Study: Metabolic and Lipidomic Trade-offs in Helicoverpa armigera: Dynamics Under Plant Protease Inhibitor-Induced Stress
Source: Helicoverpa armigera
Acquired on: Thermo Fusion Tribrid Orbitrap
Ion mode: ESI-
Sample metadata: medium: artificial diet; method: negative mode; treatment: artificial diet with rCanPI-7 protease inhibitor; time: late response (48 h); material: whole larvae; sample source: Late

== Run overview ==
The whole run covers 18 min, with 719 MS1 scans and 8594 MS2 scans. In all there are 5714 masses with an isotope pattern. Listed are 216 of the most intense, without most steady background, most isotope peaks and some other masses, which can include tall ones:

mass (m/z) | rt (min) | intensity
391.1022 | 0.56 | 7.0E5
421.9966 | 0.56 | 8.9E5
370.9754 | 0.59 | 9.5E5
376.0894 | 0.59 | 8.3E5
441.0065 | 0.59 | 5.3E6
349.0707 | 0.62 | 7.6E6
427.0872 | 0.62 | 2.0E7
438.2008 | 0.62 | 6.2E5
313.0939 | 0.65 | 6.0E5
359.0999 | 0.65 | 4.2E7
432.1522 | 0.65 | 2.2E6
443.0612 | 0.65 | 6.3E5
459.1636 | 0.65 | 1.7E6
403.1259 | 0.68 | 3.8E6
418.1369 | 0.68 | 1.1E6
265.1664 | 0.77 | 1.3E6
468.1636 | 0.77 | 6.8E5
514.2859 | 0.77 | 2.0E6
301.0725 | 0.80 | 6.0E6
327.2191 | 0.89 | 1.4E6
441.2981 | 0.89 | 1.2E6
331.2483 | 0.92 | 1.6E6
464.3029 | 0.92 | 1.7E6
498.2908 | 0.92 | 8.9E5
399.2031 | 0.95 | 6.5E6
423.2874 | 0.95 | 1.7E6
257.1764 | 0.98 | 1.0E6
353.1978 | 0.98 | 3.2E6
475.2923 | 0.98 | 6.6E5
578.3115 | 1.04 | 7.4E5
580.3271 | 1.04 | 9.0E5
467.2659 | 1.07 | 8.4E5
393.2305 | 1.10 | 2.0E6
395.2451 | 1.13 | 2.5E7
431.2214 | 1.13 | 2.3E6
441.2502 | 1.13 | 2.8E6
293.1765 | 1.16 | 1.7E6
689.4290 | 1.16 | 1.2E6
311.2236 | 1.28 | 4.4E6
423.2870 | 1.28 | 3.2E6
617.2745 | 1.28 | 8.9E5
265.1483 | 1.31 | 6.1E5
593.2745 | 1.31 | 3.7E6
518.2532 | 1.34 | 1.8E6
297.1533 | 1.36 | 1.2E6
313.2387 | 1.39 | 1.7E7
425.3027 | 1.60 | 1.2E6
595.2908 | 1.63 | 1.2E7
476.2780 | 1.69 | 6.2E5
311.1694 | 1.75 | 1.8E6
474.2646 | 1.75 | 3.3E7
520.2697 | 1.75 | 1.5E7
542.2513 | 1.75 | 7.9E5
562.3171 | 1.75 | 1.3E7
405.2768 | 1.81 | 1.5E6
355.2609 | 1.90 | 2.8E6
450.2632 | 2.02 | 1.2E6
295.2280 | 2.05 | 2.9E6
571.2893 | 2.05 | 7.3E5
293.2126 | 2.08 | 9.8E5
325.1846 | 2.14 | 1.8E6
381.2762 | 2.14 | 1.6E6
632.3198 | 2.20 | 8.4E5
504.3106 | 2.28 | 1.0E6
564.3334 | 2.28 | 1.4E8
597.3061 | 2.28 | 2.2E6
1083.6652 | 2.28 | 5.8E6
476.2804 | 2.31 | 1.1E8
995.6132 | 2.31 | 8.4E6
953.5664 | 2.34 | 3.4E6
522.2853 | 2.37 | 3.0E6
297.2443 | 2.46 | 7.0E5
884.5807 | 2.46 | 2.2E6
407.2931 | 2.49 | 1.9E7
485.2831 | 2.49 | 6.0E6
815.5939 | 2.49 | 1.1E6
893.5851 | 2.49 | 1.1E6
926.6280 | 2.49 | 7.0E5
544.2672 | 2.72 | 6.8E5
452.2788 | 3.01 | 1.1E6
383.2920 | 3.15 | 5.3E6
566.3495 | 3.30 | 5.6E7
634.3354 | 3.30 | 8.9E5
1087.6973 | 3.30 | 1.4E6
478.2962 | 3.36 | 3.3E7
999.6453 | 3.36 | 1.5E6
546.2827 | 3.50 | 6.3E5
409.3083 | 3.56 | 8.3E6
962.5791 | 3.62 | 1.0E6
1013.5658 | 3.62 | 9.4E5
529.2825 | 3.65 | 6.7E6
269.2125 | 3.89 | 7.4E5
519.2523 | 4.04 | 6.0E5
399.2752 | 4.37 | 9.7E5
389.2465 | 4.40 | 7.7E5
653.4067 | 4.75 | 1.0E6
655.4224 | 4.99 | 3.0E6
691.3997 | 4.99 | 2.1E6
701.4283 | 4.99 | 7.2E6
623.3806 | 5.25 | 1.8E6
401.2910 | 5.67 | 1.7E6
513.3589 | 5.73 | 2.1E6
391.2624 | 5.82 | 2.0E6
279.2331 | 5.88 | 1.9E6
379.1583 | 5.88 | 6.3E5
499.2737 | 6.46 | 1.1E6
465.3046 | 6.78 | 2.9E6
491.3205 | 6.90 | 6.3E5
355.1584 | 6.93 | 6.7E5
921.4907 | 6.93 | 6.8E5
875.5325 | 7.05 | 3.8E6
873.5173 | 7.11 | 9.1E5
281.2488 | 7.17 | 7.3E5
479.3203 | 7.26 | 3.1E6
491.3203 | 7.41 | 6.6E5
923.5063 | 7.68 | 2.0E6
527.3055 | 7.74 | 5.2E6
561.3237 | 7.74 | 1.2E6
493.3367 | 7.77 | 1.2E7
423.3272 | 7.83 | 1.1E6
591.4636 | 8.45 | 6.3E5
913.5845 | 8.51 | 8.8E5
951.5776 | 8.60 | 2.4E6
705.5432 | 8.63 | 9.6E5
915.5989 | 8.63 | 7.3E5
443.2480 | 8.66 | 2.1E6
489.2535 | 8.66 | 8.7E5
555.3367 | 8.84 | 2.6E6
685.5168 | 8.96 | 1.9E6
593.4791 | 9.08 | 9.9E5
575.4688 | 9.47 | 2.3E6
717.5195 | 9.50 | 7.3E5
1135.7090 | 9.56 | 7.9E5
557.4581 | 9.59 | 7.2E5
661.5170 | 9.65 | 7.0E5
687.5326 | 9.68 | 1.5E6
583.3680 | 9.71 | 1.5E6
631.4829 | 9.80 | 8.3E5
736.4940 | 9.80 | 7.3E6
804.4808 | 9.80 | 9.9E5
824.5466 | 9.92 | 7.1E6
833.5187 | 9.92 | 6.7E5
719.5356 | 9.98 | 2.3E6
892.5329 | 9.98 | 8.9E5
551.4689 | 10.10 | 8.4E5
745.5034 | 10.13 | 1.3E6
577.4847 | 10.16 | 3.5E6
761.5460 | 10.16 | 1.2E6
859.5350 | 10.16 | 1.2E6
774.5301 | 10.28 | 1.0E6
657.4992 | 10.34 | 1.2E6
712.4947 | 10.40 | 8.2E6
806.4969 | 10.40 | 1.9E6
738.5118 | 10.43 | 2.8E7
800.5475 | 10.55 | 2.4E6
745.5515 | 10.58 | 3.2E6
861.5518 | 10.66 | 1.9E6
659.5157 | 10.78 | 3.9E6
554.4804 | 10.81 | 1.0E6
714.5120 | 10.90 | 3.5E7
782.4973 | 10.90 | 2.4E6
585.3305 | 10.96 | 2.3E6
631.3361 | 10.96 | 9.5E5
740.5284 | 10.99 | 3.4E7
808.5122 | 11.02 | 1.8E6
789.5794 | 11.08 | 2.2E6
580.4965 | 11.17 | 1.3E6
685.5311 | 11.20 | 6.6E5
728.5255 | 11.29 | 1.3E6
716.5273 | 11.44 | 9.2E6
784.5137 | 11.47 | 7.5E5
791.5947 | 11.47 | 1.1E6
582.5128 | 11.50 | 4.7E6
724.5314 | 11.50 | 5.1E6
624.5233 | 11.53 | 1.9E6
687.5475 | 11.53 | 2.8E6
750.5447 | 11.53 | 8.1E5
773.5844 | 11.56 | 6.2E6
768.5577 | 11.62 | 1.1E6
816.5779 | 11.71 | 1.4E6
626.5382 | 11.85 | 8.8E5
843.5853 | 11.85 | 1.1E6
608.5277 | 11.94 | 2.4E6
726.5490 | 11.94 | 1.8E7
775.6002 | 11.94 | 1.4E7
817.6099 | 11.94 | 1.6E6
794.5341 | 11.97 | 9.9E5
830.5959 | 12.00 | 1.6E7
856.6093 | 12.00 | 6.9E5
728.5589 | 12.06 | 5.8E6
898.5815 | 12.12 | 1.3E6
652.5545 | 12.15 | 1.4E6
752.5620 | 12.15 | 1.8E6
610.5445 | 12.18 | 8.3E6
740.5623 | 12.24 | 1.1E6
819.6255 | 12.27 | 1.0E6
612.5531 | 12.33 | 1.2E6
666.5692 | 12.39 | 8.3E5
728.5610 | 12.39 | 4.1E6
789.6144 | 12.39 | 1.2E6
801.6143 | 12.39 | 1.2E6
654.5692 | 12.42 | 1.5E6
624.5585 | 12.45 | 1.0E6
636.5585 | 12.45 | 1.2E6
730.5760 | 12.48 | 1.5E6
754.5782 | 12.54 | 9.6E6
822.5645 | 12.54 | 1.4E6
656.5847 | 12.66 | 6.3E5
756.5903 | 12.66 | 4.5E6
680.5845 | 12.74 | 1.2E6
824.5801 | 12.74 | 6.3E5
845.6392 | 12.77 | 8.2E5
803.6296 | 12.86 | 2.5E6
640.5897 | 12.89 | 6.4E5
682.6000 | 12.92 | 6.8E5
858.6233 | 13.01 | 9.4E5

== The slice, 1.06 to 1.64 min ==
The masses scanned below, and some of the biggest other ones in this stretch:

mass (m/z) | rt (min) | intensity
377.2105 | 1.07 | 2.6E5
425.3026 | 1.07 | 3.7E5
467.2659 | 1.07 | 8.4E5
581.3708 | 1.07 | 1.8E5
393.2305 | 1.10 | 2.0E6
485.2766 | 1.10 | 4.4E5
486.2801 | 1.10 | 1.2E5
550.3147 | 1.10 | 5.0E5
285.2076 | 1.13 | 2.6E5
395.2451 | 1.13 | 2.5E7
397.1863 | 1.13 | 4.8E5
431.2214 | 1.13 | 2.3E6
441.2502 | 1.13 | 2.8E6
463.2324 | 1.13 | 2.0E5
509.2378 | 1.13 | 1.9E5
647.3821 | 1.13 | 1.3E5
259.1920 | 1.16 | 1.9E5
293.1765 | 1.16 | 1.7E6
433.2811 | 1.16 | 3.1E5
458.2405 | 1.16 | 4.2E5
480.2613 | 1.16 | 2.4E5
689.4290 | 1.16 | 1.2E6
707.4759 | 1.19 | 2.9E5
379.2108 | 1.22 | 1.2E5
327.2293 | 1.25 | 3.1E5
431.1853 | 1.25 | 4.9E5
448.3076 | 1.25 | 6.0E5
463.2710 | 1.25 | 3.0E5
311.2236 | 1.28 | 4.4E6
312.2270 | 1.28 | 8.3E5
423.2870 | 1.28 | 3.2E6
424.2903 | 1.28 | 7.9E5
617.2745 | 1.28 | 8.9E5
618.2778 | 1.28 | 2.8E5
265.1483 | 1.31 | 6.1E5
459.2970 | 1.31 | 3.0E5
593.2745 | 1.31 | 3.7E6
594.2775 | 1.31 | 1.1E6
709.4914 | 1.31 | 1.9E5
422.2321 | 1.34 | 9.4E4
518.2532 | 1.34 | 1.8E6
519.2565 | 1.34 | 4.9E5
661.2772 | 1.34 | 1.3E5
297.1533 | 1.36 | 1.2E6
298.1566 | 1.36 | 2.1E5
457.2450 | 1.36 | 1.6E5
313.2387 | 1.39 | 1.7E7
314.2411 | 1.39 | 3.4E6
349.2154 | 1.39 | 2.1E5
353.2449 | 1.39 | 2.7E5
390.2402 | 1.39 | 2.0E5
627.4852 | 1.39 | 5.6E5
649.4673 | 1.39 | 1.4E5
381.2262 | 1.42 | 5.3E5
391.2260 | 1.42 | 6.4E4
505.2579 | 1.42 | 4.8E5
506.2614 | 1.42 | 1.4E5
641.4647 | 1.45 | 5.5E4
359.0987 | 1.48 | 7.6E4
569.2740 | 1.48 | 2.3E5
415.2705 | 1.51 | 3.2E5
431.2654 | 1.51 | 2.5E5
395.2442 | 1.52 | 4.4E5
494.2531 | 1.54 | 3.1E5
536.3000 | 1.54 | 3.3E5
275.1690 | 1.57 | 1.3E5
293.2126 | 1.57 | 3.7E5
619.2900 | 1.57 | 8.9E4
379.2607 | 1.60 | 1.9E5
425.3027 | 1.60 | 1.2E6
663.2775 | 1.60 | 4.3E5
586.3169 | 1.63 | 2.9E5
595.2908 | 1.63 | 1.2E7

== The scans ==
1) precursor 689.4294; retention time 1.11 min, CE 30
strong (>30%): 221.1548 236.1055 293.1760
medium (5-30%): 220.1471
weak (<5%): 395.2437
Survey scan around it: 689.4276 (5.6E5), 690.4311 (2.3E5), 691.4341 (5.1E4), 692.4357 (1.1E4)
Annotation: Ranked ion formulas (unconfirmed): C39H61O10-, score 0.39. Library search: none.

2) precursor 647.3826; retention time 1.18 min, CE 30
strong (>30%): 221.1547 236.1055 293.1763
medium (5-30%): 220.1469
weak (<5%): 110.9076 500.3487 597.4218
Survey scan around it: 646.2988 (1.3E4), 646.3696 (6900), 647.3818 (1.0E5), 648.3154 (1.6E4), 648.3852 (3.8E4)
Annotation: Ranked ion formulas (unconfirmed): C36H55O10-, score 0.31. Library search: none.

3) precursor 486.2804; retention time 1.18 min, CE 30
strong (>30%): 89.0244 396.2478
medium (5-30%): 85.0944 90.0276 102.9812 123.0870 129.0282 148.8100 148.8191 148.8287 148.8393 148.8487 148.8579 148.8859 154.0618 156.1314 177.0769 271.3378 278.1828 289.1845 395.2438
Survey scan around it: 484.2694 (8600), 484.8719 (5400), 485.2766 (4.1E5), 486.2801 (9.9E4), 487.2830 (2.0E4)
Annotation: No confident formula. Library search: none.

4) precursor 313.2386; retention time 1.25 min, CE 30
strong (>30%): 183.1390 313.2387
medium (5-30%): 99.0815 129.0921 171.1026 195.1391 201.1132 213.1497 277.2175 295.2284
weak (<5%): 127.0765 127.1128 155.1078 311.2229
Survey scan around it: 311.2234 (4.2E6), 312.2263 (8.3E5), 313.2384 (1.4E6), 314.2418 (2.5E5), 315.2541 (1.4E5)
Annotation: Level 3: C18H34O4 | [M-H]- | FA 18:1;O2 or isomer.
Peaks:
99.0815: C6H11O-
127.0765: C7H11O2-
129.0921: C7H13O2-
183.1390: C11H19O2-
195.1391: C12H19O2-
277.2175: C18H29O2-
295.2284: C18H31O3-
313.2387: C18H33O4- precursor

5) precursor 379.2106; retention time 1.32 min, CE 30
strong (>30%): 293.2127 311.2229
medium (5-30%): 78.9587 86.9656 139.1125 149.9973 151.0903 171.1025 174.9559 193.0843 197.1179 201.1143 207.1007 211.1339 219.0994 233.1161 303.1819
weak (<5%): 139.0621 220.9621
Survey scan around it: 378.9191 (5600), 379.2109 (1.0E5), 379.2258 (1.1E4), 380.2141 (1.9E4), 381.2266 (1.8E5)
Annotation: Tentatively the lipid FA 18:2;O2 (C18H32O4, [M-H+HCOONa]-). Another ion of the same compound would help confirm this.
Peaks:
139.0621: C4H11O5-
139.1125: C9H15O-
171.1025: C9H15O3-
193.0843: C9H14NaO3-
197.1179: C11H17O3-
201.1143: C10H17O4-
207.1007: C10H16NaO3-
211.1339: C12H19O3-
219.0994: C11H16NaO3-
233.1161: C12H18NaO3-
293.2127: C18H29O3-
303.1819: C15H27O6-
311.2229: C18H31O4-

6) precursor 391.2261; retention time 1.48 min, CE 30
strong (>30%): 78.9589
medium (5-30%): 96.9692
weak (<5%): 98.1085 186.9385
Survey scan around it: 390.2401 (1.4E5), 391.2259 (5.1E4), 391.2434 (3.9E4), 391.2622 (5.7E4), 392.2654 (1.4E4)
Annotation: Ion formula probably C19H36O6P-. The spectrum may be mixed.
Structure candidates for C19H37O6P [M-H]-, most likely first:
20% CPA(16:0/0:0), CCCCCCCCCCCCCCCC(=O)OCC1COP(=O)(O)O1
5% [3-[(Z)-hexadec-9-enoxy]-2-oxopropyl] dihydrogen phosphate, CCCCCCC=CCCCCCCCCOCC(=O)COP(=O)(O)O
75% other
Peaks:
78.9589: O3P-
96.9692: H2O4P-

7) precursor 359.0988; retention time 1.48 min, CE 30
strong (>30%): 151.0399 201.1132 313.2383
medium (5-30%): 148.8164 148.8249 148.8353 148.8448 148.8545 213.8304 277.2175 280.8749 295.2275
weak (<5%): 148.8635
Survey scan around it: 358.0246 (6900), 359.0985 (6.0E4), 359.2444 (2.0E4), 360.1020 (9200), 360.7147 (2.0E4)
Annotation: Ion C15H19O10-, likely [M+HCOO]- of C14H18O8; structure open. Much of the strong signal is not assigned to this ion.

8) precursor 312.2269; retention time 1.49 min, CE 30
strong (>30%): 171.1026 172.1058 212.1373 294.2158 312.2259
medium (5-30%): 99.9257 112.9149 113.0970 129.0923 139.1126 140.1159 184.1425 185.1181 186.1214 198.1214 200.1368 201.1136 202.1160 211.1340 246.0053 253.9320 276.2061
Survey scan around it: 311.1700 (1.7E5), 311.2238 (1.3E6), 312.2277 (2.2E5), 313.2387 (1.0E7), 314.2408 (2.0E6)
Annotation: Composition C18H31O4-; not identified further. The selected precursor is its M+1 isotope peak.

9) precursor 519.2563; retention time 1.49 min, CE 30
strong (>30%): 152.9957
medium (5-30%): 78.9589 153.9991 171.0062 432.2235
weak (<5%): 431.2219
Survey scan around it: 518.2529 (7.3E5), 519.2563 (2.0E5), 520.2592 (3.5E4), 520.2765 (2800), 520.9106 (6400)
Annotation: Probably LPS 18:3, C24H42NO9P, as [M-H]-. The selected precursor is its M+1 isotope peak.

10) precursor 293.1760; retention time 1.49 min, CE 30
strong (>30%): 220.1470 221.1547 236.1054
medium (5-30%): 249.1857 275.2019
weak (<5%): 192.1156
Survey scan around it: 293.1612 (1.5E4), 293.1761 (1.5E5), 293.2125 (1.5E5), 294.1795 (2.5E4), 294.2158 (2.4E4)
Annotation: Ranked ion formulas (unconfirmed): C17H25O4-, score 0.88. If C17H25O4-: assigned product ions: 249.1857 C16H25O2-, 221.1547 C14H21O2-. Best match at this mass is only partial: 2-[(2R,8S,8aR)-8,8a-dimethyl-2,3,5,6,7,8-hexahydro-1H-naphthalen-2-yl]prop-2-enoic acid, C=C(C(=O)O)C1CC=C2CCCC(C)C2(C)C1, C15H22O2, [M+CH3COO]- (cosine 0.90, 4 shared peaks). The spectrum may be mixed.

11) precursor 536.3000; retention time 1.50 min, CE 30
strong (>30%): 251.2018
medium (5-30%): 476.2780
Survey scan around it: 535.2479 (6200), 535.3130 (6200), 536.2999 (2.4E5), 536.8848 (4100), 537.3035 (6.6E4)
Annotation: Tentatively the lipid LPC 16:2 (C24H46NO7P, [M+HCOO]-).
Peaks:
251.2018: C16H27O2-
476.2780: C23H43NO7P-

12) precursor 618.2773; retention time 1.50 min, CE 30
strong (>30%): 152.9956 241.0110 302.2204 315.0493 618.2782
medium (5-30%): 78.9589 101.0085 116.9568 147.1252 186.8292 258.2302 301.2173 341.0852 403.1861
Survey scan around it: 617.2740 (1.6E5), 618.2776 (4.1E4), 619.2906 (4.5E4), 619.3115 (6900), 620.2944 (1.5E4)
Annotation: Composition C29H46O12P-; not identified further. The selected precursor is its M+1 isotope peak.

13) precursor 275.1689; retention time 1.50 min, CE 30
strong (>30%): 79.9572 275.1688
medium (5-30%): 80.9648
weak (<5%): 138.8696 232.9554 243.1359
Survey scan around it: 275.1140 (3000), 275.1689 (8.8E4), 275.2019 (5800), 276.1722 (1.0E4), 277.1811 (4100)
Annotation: Ion formula probably C14H27O3S-.
Peaks:
80.9648: HO3S-
275.1688: C14H27O3S- precursor

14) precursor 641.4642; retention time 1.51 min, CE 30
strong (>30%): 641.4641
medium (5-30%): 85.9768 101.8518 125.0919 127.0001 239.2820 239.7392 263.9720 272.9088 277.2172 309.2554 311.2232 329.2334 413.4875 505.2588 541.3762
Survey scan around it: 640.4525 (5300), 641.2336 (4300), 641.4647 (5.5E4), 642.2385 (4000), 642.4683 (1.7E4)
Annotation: Ion formula probably C36H65O9-. A better scan would help confirm this.

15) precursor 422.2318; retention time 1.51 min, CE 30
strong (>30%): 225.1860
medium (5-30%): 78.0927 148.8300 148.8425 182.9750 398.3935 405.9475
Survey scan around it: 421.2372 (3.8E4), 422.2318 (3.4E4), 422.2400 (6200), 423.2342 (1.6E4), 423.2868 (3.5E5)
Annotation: Tentatively the lipid LPE 14:1 (C19H38NO7P, [M-H]-).

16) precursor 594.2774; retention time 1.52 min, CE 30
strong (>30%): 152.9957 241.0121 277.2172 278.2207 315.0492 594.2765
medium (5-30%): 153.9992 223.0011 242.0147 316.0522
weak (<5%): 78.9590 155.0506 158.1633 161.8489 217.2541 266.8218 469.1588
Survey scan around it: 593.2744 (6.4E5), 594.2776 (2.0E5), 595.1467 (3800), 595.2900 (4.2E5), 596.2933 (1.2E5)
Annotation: Composition C27H46O12P-; not identified further. The selected precursor is its M+1 isotope peak.

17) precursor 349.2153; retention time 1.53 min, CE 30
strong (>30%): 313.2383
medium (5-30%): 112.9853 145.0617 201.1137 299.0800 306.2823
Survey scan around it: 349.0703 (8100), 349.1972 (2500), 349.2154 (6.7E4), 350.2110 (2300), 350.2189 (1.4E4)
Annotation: This mass peaks at the same time as that of scan 4, and together they fit one molecule, C18H34O4, as [M-H]- there and [M+Cl]- here. Tentatively the lipid FA 18:1;O2 (C18H34O4, [M+Cl]-).
Peaks:
201.1137: C10H17O4-
313.2383: C18H33O4-

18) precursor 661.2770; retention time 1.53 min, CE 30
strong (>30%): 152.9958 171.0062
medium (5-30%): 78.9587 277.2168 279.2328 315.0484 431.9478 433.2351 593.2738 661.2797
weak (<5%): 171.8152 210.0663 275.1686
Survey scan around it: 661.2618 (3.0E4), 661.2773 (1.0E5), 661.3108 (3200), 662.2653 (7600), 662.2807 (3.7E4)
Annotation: Ranked ion formulas (unconfirmed): C27H51O14P2-, score 0.50. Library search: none.

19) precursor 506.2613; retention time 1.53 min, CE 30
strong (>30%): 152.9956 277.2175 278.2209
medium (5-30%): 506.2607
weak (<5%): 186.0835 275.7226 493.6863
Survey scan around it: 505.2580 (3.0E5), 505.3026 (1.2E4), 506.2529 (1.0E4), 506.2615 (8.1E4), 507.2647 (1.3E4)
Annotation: Composition C24H42O9P-; not identified further. The selected precursor is its M+1 isotope peak.

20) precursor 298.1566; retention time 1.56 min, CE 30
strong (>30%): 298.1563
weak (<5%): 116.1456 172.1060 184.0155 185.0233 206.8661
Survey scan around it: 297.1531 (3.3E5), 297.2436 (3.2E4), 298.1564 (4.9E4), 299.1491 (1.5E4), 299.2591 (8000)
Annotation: Composition C16H25O3S-; not identified further. The selected precursor is its M+1 isotope peak.

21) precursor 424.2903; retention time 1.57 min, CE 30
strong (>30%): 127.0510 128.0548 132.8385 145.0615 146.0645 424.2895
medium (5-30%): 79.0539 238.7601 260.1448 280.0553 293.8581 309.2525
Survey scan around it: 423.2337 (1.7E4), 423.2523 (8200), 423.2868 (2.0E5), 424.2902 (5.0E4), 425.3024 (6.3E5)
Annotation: Composition C23H39N2O5-; not identified further. The selected precursor is its M+1 isotope peak.

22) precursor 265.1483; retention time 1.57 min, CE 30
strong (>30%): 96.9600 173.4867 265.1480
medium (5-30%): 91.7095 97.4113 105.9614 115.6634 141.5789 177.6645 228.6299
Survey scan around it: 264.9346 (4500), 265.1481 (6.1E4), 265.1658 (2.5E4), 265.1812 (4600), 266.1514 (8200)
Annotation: Ion C12H25O4S-, likely [M-H]- of C12H26O4S; structure open. A better scan would help confirm this.
Peaks:
96.9600: HO4S-
265.1480: C12H25O4S- precursor

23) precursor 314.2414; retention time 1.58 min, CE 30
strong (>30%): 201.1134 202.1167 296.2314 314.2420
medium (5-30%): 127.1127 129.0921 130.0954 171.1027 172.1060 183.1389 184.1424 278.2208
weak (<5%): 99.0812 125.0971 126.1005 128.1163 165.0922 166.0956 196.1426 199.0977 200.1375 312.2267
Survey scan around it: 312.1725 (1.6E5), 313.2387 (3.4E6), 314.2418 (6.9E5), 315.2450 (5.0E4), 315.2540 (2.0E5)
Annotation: Composition C18H33O4-; not identified further. The selected precursor is its M+1 isotope peak.

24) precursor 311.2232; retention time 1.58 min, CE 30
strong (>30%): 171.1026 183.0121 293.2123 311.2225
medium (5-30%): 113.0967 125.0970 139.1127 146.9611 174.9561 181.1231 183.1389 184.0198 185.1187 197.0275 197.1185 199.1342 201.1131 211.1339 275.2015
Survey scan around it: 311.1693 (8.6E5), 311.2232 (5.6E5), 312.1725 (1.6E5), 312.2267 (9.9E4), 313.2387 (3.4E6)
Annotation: This mass peaks at the same time as that of scan 5, and the two masses fit one molecule, C18H32O4, as [M-H+HCOONa]- there and [M-H]- here. That would make the ion C18H31O4-.
Peaks:
113.0967: C7H13O-
125.0970: C8H13O-
139.1127: C9H15O-
171.1026: C9H15O3-
181.1231: C11H17O2-
183.1389: C11H19O2-
185.1187: C10H17O3-
197.1185: C11H17O3-
199.1342: C11H19O3-
201.1131: C10H17O4-
211.1339: C12H19O3-
275.2015: C18H27O2-
293.2123: C18H29O3-
311.2225: C18H31O4- precursor

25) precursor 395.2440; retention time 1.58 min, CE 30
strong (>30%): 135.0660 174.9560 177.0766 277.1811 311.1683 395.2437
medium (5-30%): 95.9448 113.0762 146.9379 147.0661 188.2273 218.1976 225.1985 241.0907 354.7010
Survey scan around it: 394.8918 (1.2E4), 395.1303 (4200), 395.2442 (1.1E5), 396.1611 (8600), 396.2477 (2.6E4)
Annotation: [M-H]- of C22H36O6; a weak lead is CC(C)(C)c1cc(CCC(=O)OCC(CO)(CO)CO)cc(C(C)(C)C)c1O or something close to it.

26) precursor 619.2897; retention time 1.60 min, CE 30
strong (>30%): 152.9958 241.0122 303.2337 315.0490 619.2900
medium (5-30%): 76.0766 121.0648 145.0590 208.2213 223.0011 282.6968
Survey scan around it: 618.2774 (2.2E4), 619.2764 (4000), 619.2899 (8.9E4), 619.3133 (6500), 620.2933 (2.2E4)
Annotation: Level 3: LPI 20:4 | C29H49O12P | [M-H]-. Double-bond position and branching are not determined.
Peaks:
152.9958: C3H6O5P-
223.0011: C6H8O7P-
241.0122: C6H10O8P-
303.2337: C20H31O2-
315.0490: C9H16O10P-
619.2900: C29H48O12P- precursor

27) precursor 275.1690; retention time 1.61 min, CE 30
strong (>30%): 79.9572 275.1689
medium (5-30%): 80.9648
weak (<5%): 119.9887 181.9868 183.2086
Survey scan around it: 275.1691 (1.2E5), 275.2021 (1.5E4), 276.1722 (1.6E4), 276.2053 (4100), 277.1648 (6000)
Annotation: Ion C14H27O3S-, likely [M-H]- of C14H28O3S; structure open.
Structure candidates for C14H28O3S [M-H]-, most likely first:
44% tetradec-1-ene-1-sulfonic acid, CCCCCCCCCCCCC=CS(=O)(=O)O
56% other
Peaks:
80.9648: HO3S-
275.1689: C14H27O3S- precursor

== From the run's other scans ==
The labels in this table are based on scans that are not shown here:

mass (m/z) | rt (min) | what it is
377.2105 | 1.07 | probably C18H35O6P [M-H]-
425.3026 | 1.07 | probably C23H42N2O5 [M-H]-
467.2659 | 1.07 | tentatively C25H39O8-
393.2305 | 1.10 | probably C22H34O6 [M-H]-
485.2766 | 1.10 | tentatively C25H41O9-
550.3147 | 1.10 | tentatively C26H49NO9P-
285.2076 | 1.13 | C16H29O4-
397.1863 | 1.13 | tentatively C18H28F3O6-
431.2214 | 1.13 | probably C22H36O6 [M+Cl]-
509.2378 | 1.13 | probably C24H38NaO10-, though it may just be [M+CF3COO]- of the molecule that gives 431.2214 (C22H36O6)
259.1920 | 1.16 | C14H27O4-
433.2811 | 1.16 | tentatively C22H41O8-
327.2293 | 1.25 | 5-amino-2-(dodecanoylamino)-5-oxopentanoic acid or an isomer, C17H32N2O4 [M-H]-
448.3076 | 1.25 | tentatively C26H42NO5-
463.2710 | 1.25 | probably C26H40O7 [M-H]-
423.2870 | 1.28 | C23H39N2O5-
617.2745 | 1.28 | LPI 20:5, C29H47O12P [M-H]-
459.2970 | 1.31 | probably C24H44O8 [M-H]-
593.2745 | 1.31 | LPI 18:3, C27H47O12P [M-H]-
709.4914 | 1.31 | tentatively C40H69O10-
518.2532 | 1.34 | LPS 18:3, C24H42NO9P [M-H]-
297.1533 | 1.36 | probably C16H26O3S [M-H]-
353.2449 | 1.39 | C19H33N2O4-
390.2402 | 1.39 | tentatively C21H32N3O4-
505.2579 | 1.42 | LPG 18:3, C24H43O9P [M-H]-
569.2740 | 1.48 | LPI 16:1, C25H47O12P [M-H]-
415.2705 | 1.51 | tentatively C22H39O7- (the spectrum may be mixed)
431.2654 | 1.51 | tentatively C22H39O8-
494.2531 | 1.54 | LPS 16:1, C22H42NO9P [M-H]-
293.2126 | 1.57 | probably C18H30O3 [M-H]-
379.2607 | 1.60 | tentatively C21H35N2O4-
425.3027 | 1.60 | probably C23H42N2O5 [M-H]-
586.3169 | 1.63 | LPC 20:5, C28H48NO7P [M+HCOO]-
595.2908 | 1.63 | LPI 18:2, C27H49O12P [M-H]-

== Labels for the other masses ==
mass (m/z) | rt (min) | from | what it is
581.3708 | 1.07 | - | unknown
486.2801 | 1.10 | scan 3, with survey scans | probably an isotope peak of 485.2766
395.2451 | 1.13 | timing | probably [M-H]- of the molecule that gives 431.2214 (C22H36O6)
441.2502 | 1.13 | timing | probably [M+HCOO]- of the molecule that gives 431.2214 (C22H36O6)
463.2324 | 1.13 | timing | probably [M-H+HCOONa]- of the molecule that gives 431.2214 (C22H36O6)
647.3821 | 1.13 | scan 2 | unknown
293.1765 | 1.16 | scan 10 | unknown
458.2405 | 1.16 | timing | probably [M+NO3]- of the molecule that gives 431.2214 (C22H36O6)
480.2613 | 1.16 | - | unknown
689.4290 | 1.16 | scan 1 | unknown
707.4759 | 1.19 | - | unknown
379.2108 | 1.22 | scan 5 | tentatively FA 18:2;O2, C18H32O4 [M-H+HCOONa]-
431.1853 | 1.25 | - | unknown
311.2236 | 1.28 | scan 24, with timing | probably [M-H]- of the molecule that gives 379.2108 (tentatively FA 18:2;O2)
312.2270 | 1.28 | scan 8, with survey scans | probably an isotope peak of 311.2236
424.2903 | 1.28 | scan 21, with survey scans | probably an isotope peak of 423.2870
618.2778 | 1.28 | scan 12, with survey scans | probably an isotope peak of 617.2745
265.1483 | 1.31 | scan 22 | probably C12H26O4S [M-H]-
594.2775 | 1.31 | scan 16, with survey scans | probably an isotope peak of 593.2745
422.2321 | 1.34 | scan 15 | tentatively LPE 14:1, C19H38NO7P [M-H]-
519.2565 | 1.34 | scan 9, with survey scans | probably an isotope peak of 518.2532
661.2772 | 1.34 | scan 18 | unknown
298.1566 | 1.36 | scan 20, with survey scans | probably an isotope peak of 297.1533
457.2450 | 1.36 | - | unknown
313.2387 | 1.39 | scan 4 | tentatively FA 18:1;O2 or an isomer, C18H34O4 [M-H]-
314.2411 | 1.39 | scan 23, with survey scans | probably an isotope peak of 313.2387
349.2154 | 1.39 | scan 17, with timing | probably [M+Cl]- of the molecule that gives 313.2387 (tentatively FA 18:1;O2 or an isomer)
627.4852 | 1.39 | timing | probably [2M-H]- of the molecule that gives 313.2387 (tentatively FA 18:1;O2 or an isomer)
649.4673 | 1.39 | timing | probably [2M+Na-2H]- of the molecule that gives 313.2387 (tentatively FA 18:1;O2 or an isomer)
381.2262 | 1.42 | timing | probably [M-H+HCOONa]- of the molecule that gives 313.2387 (tentatively FA 18:1;O2 or an isomer)
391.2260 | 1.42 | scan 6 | tentatively C19H36O6P- (the spectrum may be mixed)
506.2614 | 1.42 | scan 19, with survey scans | probably an isotope peak of 505.2579
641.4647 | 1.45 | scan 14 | tentatively C36H65O9-
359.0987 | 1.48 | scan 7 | probably C14H18O8 [M+HCOO]- (the spectrum may be mixed)
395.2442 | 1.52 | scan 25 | tentatively CC(C)(C)c1cc(CCC(=O)OCC(CO)(CO)CO)cc(C(C)(C)C)c1O or an isomer, C22H36O6 [M-H]-, usually a lab contaminant
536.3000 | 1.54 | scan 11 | tentatively LPC 16:2, C24H46NO7P [M+HCOO]-
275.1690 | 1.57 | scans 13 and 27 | probably C14H28O3S [M-H]-
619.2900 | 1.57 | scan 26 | LPI 20:4, C29H49O12P [M-H]-
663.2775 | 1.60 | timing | probably [M-H+HCOONa]- of the molecule that gives 595.2908 (LPI 18:2)

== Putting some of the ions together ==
- At 1.13 min, 5 masses probably come from one molecule, C22H36O6: 431.2214 [M+Cl]-, 395.2451 [M-H]-, 441.2502 [M+HCOO]-, 458.2405 [M+NO3]- and 463.2324 [M-H+HCOONa]-.
- At 1.22 min, 2 masses probably come from one molecule, tentatively FA 18:2;O2 (C18H32O4): 379.2108 [M-H+HCOONa]- and 311.2236 [M-H]-.
- At 1.39 min, 5 masses probably come from one molecule, tentatively FA 18:1;O2 or an isomer (C18H34O4): 313.2387 [M-H]-, 349.2154 [M+Cl]-, 381.2262 [M-H+HCOONa]-, 627.4852 [2M-H]- and 649.4673 [2M+Na-2H]-.
- At 1.63 min, 2 masses probably come from one molecule, LPI 18:2 (C27H49O12P): 595.2908 [M-H]- and 663.2775 [M-H+HCOONa]-.